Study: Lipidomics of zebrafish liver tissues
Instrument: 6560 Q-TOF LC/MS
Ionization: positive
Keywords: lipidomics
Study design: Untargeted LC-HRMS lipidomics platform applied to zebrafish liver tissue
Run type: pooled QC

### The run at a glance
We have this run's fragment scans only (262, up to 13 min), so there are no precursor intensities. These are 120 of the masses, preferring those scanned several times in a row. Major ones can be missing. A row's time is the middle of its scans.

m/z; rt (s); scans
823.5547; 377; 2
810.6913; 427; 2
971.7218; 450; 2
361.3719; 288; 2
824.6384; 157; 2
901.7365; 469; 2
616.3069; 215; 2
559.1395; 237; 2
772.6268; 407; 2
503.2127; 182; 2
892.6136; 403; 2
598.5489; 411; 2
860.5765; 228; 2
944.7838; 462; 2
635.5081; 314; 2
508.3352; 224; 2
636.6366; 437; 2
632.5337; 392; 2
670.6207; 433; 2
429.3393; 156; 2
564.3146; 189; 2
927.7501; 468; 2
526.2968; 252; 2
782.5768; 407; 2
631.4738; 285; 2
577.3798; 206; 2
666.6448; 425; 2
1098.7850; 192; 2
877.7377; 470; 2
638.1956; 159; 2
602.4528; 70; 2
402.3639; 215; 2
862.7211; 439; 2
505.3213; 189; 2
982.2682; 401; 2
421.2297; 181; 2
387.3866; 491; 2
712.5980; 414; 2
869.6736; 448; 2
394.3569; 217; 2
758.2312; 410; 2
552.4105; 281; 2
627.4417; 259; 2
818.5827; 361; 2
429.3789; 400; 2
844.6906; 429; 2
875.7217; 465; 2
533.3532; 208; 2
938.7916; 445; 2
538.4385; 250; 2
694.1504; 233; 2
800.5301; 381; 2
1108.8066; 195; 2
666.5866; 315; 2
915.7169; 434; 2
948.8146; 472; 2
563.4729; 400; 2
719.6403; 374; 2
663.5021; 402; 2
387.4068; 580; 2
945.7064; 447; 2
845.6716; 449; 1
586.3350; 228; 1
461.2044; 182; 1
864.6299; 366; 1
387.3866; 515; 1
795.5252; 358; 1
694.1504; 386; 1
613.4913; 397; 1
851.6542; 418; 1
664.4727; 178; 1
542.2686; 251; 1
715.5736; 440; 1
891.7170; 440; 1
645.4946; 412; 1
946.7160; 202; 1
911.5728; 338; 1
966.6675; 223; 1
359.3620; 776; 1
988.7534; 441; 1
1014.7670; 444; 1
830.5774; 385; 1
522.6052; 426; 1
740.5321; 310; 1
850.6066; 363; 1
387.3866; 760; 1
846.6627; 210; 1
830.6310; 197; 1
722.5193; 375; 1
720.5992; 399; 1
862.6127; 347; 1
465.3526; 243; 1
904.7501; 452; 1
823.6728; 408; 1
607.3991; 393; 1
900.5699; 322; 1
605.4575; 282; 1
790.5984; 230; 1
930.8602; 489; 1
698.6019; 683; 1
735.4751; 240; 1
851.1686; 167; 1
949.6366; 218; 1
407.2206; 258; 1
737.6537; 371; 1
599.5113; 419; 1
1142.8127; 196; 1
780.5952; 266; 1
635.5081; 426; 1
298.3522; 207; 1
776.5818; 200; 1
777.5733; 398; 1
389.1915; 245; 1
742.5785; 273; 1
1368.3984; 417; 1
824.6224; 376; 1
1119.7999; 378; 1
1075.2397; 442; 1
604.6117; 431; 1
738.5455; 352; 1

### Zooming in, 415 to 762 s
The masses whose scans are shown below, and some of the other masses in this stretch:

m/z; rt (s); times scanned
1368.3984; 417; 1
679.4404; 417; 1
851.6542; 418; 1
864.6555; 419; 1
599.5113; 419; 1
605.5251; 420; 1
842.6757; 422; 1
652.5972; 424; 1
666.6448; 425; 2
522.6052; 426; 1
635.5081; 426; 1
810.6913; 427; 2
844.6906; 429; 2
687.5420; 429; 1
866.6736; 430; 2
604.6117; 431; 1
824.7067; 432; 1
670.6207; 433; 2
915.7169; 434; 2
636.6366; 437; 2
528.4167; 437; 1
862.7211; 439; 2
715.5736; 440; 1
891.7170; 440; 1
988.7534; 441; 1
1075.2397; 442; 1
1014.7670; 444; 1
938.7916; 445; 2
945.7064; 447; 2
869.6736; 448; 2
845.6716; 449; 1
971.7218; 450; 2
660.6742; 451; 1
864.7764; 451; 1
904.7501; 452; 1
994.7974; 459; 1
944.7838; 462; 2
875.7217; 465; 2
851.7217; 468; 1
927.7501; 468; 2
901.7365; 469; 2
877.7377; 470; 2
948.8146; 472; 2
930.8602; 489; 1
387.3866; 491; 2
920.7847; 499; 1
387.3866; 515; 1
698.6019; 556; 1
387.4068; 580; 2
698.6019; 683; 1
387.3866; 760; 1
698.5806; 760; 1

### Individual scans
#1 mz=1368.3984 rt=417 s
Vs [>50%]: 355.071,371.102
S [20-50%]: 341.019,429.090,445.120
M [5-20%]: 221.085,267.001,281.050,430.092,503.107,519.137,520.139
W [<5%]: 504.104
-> Reads as siloxane background ion. Estimated probability 0.95.

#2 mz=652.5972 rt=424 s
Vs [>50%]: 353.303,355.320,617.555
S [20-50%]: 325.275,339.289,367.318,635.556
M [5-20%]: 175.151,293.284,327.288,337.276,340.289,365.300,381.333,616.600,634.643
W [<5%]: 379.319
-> C40H78NO5+; most likely C40H74O5 as [M+NH4]+. No structure assigned. Estimated probability 0.94. Likely class: Glycerolipids.
Annotated peaks:
293.284 C20H37O+
325.275 C20H37O3+
327.288 C20H39O3+
337.276 C24H35N+•
339.289 C21H39O3+
353.303 C22H41O3+
355.320 C22H43O3+
367.318 C23H43O3+
379.319 C24H43O3+

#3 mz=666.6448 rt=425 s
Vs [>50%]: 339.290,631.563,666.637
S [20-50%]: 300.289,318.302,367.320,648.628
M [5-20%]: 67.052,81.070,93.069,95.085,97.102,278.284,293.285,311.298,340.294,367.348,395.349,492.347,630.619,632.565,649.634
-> Likely the lipid Cer 42:1;O3 (C42H83NO4, [M+H]+). Estimated probability 0.82.
Annotated peaks:
81.070 C6H9+
95.085 C7H11+
97.102 C7H13+
278.284 C19H36N+
293.285 C20H37O+
300.289 C18H38NO2+
339.290 C21H39O3+
367.320 C23H43O3+
395.349 C25H47O3+
630.619 C42H80NO2+ loss of 2 H2O
648.628 C42H82NO3+ loss of H2O
666.637 precursor

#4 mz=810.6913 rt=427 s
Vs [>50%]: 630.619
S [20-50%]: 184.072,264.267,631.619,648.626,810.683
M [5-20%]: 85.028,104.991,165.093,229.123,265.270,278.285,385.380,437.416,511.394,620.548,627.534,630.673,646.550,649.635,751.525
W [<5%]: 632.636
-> Fragments are those of a hexosylceramide. Mass fits HexCer 18:1;O2/24:1, C48H91NO8, as [M+H]+.
Annotated peaks:
85.028 C4H5O2+
229.123 C15H17O2+
264.267 C18H34N+
278.285 C19H36N+
385.380 C28H49+
437.416 C32H53+
620.548 C35H74NO7+
630.619 C42H80NO2+
631.619 C46H79+
632.636 C42H82NO2+
648.626 C42H82NO3+
810.683 precursor

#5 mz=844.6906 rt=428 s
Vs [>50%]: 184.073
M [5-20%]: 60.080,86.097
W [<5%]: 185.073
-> [M+H]+ of PC 40:1, C48H94NO8P (rule-based lipid annotation).
Annotated peaks:
60.080 C3H10N+
86.097 C5H12N+
184.073 C5H15NO4P+

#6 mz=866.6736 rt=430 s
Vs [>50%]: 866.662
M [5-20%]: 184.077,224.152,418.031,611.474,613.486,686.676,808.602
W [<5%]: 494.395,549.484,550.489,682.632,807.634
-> Comes out with scan 5, and together they fit one molecule, C48H94NO8P, as [M+H]+ there and [M+Na]+ here. Without that clue: Best ion formula, uncertain: C48H93NNaO10+. Another ion of the same compound would help confirm this. Estimated probability 0.68.
Annotated peaks:
611.474 C32H67O10+
682.632 C42H84NO5+
866.662 precursor

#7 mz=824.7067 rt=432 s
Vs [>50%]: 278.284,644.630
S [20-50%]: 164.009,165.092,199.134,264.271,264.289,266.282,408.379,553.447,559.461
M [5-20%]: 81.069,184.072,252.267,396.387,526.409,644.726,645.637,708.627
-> C49H94NO8+; most likely C49H93NO8 as [M+H]+. No structure assigned. Estimated probability 1.00.
Annotated peaks:
81.069 C6H9+
199.134 C14H17N+•
252.267 C17H34N+
278.284 C19H36N+
526.409 C30H56NO6+
553.447 C33H61O6+
644.630 C43H82NO2+
645.637 C47H81+
708.627 C47H82NO3+

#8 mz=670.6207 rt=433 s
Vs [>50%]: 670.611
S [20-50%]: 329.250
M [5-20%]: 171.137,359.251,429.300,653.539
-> Best ion formula, uncertain: C42H81NNaO3+. Another ion of the same compound would help confirm this.

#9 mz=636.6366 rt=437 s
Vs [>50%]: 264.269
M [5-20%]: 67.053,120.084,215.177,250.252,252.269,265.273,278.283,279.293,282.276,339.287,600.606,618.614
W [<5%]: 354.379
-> C41H82NO3+; most likely C41H81NO3 as [M+H]+. No structure assigned. Estimated probability 0.96.
Annotated peaks:
250.252 C17H32N+
252.269 C17H34N+
264.269 C18H34N+
278.283 C19H36N+
339.287 C21H39O3+
600.606 C41H78NO+ loss of 2 H2O
618.614 C41H80NO2+ loss of H2O

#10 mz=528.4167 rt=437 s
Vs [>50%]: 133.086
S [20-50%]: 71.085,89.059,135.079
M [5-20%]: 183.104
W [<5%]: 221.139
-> [M+NH4]+ of C26H54O9; a weak lead is CCCCCCCCCCOCCOCCOCCOCCOCCOCCOCCOCCO or something close to it. Estimated probability 0.51. Likely class: Organooxygen compounds.
Annotated peaks:
71.085 C5H11+
89.059 C4H9O2+
133.086 C6H13O3+
221.139 C10H21O5+
Candidates for C26H54O9 [M+NH4]+, with the chance of each:
37% CCCCCCCCCCOCCOCCOCCOCCOCCOCCOCCOCCO
63% none of these

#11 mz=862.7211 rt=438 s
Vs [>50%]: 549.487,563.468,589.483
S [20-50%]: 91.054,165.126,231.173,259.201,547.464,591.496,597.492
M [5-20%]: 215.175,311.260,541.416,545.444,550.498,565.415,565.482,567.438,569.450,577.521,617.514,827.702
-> Fragments with one fitting formula: 91.054 C7H7+. Formula: undetermined. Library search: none.

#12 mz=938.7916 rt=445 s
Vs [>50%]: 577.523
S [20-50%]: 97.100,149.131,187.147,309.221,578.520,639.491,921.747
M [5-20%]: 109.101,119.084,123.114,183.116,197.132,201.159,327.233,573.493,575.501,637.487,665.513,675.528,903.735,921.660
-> Fragments with one fitting formula: 109.101 C8H13+, 97.100 C7H13+. Formula: undetermined. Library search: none.

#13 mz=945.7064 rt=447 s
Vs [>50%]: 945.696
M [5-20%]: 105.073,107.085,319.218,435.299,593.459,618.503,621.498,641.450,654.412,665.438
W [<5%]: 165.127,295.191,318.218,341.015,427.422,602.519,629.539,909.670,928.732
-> A weak lead: Hex2Cer 39:3;O2, C51H93NO13, [M+NH4]+. Estimated probability 0.53.
Annotated peaks:
107.085 C8H11+
165.127 C11H17O+
295.191 C17H27O4+
318.218 C20H30O3+•
319.218 C22H27N2+
341.015 C13H9O11+
435.299 C28H39N2O2+
593.459 C32H65O9+
621.498 C37H67NO6+•
629.539 C40H71NO4+•
945.696 precursor

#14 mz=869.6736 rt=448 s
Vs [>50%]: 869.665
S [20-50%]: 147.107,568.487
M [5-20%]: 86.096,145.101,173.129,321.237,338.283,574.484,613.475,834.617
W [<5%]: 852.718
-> Fragments with one fitting formula: 145.101 C11H13+, 86.096 C5H12N+. Formula: undetermined. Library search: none.

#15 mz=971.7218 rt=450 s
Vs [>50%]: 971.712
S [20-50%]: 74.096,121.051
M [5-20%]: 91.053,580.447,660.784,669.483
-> Best ion formula, uncertain: C63H96NaO6+. Another ion of the same compound would help confirm this.

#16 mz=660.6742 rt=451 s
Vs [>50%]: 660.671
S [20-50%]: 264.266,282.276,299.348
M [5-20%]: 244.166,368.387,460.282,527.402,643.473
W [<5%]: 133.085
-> Cer 18:1;O2/26:0, C44H87NO3, [M+H-H2O]+; ceramide by its class-specific fragments. Double-bond positions are not determined.
Annotated peaks:
368.387 C24H50NO+
660.671 precursor

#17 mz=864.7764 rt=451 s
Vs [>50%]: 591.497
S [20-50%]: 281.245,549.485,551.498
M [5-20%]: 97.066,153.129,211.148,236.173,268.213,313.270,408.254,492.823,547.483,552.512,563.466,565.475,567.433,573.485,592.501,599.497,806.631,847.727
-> Best ion formula, uncertain: C53H102NO7+.

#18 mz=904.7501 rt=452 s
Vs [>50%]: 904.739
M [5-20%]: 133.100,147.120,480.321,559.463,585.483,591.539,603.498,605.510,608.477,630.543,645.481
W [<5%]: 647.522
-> Best ion formula, uncertain: C58H98NO6+.

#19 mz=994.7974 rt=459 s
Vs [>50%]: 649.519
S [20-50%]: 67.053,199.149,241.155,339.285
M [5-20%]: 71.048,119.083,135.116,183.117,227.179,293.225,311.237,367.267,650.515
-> C65H104NO6+; most likely C65H100O6 as [M+NH4]+. No structure assigned. Estimated probability 1.00.
Annotated peaks:
71.048 C4H7O+
135.116 C10H15+
183.117 C14H15+
199.149 C15H19+
227.179 C17H23+
293.225 C22H29+
311.237 C22H31O+
649.519 C43H69O4+
650.515 C42H68NO4+

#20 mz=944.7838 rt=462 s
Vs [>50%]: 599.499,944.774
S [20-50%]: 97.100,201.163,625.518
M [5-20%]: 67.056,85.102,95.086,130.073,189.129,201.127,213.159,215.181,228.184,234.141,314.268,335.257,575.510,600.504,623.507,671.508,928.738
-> Fragments with one fitting formula: 95.086 C7H11+. Formula: undetermined. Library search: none.

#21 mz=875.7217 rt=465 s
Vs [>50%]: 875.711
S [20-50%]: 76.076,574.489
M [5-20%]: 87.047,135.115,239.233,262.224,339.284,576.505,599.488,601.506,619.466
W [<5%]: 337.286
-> Best ion formula, uncertain: C55H96NaO6+. Another ion of the same compound would help confirm this.

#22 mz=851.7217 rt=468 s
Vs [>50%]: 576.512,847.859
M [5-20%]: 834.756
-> Best ion formula, uncertain: C53H96NaO6+.
Annotated peaks:
576.512 C37H68O4+•

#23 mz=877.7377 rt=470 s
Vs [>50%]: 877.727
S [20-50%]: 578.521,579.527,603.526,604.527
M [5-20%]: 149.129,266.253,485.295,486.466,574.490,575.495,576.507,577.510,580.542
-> Best ion formula, uncertain: C57H97O6+. A better scan would help confirm this.

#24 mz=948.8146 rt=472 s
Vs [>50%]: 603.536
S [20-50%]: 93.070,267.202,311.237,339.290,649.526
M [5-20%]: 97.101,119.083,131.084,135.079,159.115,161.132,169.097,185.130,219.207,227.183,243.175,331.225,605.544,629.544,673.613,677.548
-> Best ion formula, uncertain: C61H106NO6+. Estimated probability 0.58. Likely class: Glycerolipids.
Annotated peaks:
93.070 C7H9+
97.101 C7H13+
161.132 C12H17+
243.175 C17H23O+
311.237 C22H31O+
331.225 C21H31O3+
339.290 C21H39O3+
603.536 C39H71O4+
649.526 C39H71NO6+•
673.613 C44H81O4+
677.548 C45H73O4+

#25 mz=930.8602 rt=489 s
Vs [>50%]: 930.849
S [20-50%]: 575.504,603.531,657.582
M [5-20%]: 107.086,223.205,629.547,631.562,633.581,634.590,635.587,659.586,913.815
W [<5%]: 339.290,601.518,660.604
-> Composition C59H112NO6+; not identified further. Estimated probability 1.00.
Annotated peaks:
107.086 C8H11+
223.205 C15H27O+
339.290 C21H39O3+
575.504 C37H67O4+
601.518 C39H69O4+
603.531 C39H71O4+
629.547 C41H73O4+
631.562 C41H75O4+
633.581 C41H77O4+
657.582 C43H77O4+
660.604 C43H80O4+•
913.815 C59H109O6+ loss of NH3
930.849 precursor

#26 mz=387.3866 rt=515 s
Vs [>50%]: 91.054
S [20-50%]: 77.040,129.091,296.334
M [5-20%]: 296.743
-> Fragments with one fitting formula: 129.091 C7H13O2+, 91.054 C7H7+. Formula: undetermined. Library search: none.

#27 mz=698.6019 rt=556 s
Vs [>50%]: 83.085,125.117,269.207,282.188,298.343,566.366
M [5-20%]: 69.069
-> Fragments with one fitting formula: 83.085 C6H11+, 69.069 C5H9+. Formula: undetermined. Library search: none.

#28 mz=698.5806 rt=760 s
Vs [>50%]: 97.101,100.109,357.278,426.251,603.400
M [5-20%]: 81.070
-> Fragments with one fitting formula: 97.101 C7H13+, 81.070 C6H9+. Formula: undetermined. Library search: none.

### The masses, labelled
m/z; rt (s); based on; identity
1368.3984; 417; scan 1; probably a siloxane background ion
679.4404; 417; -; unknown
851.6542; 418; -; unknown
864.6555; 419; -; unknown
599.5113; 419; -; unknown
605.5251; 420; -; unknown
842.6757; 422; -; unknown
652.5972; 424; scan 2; probably C40H74O5 [M+NH4]+
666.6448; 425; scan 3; likely Cer 42:1;O3, C42H83NO4 [M+H]+
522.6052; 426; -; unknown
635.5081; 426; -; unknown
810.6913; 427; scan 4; HexCer 18:1;O2/24:1, C48H91NO8 [M+H]+
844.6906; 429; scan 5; PC 40:1, C48H94NO8P [M+H]+
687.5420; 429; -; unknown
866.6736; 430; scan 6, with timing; tentatively C48H93NNaO10+, though it may just be [M+Na]+ of the molecule that gives 844.6906 (PC 40:1)
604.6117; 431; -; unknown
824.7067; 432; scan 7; probably C49H93NO8 [M+H]+
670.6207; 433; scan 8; tentatively C42H81NNaO3+
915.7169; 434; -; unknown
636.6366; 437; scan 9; probably C41H81NO3 [M+H]+
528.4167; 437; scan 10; tentatively CCCCCCCCCCOCCOCCOCCOCCOCCOCCOCCOCCO or an isomer, C26H54O9 [M+NH4]+, usually a lab contaminant
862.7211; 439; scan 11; unknown
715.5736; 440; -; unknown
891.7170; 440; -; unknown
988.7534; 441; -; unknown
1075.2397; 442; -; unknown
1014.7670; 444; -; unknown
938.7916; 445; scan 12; unknown
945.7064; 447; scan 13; tentatively Hex2Cer 39:3;O2, C51H93NO13 [M+NH4]+
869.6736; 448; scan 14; unknown
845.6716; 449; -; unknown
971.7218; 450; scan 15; tentatively C63H96NaO6+
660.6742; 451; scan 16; Cer 18:1;O2/26:0, C44H87NO3 [M+H-H2O]+
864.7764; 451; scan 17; tentatively C53H102NO7+
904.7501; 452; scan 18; tentatively C58H98NO6+
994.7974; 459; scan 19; probably C65H100O6 [M+NH4]+
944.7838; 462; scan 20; unknown
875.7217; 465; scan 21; tentatively C55H96NaO6+
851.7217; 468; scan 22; tentatively C53H96NaO6+
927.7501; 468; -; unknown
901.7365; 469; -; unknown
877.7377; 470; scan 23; tentatively C57H97O6+
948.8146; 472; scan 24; tentatively C61H106NO6+
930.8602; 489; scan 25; C59H112NO6+
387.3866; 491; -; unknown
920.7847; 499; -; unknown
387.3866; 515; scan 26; unknown
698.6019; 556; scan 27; unknown
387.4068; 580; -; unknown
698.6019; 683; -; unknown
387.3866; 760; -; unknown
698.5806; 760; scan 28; unknown